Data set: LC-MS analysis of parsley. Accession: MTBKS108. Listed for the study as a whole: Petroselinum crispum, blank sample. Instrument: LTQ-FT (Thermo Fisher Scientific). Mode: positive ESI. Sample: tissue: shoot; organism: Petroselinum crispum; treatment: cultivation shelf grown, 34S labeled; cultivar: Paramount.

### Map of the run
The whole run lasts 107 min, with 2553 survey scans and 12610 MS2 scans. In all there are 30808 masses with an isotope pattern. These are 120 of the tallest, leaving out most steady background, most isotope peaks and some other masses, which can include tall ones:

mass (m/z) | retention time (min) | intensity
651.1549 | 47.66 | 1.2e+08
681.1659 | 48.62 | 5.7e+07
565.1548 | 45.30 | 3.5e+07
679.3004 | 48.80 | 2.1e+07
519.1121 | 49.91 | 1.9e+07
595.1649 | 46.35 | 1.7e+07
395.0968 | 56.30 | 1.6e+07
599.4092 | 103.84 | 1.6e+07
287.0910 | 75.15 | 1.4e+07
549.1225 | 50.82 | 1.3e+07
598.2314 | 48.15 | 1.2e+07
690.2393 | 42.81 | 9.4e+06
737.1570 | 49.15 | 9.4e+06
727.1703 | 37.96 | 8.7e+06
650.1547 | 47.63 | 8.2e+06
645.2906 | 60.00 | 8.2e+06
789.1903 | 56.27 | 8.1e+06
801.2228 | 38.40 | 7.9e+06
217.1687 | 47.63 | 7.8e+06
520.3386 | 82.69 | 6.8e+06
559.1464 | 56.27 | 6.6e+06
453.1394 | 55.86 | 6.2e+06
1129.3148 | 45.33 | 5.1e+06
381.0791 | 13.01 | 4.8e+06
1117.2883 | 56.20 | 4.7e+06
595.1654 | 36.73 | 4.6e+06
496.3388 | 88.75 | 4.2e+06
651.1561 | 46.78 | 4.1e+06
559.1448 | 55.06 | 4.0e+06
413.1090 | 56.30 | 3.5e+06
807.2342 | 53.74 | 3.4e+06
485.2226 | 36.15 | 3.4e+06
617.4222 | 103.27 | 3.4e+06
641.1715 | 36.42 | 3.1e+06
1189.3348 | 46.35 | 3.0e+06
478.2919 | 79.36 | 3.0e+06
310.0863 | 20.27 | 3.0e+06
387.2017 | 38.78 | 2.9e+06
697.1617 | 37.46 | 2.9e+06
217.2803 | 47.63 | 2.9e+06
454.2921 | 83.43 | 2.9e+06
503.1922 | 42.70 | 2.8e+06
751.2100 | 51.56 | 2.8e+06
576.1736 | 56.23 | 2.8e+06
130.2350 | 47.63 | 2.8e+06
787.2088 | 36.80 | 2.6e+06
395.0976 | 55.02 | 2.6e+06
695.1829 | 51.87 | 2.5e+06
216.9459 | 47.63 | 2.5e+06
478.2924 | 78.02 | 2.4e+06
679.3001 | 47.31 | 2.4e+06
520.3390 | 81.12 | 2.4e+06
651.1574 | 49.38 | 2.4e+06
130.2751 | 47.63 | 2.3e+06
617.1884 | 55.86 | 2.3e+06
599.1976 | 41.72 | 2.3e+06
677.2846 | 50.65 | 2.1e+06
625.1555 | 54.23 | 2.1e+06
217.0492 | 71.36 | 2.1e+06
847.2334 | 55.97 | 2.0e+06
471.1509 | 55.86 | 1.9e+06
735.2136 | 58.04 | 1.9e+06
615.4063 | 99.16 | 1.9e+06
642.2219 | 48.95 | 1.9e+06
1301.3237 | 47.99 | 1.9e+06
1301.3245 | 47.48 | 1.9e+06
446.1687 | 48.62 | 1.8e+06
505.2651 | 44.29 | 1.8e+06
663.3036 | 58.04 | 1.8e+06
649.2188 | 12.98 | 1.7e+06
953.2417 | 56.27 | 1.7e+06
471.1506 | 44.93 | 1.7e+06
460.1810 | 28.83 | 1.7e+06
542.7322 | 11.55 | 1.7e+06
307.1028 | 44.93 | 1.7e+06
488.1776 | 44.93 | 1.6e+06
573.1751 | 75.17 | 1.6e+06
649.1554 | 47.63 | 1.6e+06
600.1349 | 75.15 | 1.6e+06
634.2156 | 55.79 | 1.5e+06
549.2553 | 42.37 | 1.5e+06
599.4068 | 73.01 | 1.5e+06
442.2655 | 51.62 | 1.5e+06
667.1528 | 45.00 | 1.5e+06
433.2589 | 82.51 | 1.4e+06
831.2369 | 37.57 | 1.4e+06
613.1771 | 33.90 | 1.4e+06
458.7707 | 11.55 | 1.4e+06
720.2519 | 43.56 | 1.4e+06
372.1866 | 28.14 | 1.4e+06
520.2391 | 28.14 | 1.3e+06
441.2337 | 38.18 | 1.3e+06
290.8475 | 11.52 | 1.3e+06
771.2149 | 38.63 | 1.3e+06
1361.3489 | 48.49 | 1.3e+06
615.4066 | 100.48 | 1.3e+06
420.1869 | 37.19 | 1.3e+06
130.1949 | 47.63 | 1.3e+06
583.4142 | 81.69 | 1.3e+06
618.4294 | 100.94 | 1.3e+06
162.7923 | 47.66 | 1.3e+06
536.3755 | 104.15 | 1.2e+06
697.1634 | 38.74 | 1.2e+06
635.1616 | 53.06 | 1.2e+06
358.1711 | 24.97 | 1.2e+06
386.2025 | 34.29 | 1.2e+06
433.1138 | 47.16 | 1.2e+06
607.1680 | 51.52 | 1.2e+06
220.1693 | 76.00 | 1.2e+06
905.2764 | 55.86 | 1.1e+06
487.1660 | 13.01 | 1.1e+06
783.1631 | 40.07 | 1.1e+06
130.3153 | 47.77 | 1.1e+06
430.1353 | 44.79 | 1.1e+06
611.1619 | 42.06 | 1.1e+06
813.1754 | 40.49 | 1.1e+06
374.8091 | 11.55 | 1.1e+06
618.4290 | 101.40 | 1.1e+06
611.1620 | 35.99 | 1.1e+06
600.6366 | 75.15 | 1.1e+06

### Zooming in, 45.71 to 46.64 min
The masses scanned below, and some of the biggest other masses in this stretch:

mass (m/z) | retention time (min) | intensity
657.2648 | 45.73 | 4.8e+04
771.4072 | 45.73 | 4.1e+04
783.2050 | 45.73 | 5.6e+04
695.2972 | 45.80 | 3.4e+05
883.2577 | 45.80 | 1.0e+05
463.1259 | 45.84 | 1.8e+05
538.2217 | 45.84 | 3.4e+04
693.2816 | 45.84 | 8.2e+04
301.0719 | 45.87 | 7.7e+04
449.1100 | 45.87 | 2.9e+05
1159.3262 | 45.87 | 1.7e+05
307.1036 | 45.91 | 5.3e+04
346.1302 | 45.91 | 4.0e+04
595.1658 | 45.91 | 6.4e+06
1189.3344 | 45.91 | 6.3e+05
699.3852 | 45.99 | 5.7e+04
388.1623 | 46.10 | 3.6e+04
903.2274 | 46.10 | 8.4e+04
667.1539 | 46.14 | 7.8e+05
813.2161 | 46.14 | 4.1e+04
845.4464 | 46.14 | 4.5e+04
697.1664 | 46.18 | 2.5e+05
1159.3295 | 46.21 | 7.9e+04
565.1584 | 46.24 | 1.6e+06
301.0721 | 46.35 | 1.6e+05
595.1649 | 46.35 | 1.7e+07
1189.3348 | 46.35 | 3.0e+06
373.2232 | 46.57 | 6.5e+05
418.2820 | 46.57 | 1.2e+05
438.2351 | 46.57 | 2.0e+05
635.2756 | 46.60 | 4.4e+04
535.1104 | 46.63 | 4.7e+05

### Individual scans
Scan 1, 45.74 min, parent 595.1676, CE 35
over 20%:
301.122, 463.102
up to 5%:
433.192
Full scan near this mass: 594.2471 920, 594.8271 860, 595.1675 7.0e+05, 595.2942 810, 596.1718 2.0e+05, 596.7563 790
Ion formula C27H31O15+; adduct and structure open. A better scan would help confirm this.
Annotated peaks: 301.122 C21H17O2+; 463.102 C25H19O9+

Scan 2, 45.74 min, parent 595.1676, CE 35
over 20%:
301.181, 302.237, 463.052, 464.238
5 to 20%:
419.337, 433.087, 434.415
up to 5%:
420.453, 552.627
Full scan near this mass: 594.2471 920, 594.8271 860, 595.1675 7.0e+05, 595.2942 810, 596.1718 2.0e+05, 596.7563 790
Ion formula C27H31O15+; adduct and structure open. A better scan would help confirm this. Much of the strong signal is not assigned to this ion.

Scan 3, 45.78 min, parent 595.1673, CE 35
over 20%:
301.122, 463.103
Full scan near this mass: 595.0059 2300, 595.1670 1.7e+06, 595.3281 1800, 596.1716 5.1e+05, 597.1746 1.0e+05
Ion formula C27H31O15+; adduct and structure open. A better scan would help confirm this.
Annotated peaks: 301.122 C21H17O2+; 463.103 C25H19O9+

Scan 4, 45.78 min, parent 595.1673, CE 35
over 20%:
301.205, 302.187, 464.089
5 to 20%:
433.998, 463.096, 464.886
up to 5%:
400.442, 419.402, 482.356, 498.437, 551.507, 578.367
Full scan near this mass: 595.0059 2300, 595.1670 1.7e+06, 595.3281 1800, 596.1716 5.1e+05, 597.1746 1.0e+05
Ion formula C27H31O15+; adduct and structure open. A better scan would help confirm this. Much of the strong signal is not assigned to this ion.

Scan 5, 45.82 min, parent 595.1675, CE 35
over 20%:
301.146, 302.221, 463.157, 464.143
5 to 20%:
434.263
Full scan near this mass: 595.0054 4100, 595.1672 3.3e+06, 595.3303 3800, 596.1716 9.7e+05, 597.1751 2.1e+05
Ion formula C27H31O15+; adduct and structure open. A better scan would help confirm this.

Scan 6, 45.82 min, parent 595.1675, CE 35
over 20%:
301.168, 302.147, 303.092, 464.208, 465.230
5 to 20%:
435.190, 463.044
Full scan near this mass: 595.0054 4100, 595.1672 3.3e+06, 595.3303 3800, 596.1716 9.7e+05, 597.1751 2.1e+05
Ion formula C27H31O15+; adduct and structure open. A better scan would help confirm this. Much of the strong signal is not assigned to this ion.

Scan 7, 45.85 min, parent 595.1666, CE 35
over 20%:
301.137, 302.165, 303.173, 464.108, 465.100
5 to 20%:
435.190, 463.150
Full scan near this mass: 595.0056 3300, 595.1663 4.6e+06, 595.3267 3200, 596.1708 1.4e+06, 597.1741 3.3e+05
Ion formula C27H31O15+; adduct and structure open. A better scan would help confirm this.

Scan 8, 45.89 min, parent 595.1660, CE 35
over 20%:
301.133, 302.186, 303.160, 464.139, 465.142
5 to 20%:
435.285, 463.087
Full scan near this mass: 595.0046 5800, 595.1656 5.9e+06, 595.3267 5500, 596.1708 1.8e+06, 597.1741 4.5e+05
Ion formula C27H31O15+; adduct and structure open. A better scan would help confirm this.

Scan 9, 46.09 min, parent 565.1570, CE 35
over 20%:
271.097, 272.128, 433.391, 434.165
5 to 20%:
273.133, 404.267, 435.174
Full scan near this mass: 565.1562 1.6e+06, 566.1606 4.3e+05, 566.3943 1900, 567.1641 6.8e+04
Best ion formula, uncertain: C26H29O14+. A better scan would help confirm this.

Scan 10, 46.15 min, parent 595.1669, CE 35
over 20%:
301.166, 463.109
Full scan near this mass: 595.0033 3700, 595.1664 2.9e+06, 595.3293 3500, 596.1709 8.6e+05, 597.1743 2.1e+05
Ion formula C27H31O15+; adduct and structure open. A better scan would help confirm this.
Annotated peaks: 301.166 C15H25O6+; 463.109 C18H23O14+

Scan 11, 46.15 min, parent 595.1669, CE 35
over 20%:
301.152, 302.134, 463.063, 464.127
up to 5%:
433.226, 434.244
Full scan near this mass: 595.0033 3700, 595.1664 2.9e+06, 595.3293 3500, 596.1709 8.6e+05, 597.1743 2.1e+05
Ion formula C27H31O15+; adduct and structure open. A better scan would help confirm this.

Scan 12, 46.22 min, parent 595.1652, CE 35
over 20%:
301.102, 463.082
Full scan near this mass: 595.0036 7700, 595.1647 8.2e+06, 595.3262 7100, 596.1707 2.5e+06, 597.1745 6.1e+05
Ion formula C27H31O15+; adduct and structure open.
Annotated peaks: 301.102 C24H13+

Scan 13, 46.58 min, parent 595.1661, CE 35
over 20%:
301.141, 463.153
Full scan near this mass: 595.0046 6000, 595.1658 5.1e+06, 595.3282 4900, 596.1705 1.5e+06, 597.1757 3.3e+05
Best ion formula, uncertain: C27H31O15+. A better scan would help confirm this.

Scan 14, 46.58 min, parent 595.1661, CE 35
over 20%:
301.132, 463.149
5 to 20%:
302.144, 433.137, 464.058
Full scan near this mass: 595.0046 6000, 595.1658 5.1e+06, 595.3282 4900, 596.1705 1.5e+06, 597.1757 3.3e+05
Best ion formula, uncertain: C27H31O15+. A better scan would help confirm this. Much of the strong signal is not assigned to this ion.

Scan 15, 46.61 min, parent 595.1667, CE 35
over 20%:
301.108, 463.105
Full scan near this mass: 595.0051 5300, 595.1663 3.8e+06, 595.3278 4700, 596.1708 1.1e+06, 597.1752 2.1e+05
Best ion formula, uncertain: C27H31O15+.
Annotated peaks: 301.108 C17H17O5+

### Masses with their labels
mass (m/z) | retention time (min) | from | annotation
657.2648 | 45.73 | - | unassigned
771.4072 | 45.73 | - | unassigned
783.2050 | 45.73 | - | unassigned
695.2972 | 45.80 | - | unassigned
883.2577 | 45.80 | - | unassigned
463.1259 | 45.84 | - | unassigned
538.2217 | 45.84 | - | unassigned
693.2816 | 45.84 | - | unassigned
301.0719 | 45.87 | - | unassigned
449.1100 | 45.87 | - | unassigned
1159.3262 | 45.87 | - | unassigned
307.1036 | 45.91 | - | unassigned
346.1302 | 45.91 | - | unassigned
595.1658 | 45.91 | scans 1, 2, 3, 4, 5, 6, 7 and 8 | probably C27H31O15+
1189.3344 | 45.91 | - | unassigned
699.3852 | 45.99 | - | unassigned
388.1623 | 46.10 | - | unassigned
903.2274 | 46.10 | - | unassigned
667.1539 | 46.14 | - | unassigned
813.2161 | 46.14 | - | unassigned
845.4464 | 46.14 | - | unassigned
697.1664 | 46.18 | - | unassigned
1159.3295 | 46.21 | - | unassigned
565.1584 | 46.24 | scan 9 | tentatively C26H29O14+
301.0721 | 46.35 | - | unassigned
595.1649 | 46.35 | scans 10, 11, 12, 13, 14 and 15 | probably C27H31O15+
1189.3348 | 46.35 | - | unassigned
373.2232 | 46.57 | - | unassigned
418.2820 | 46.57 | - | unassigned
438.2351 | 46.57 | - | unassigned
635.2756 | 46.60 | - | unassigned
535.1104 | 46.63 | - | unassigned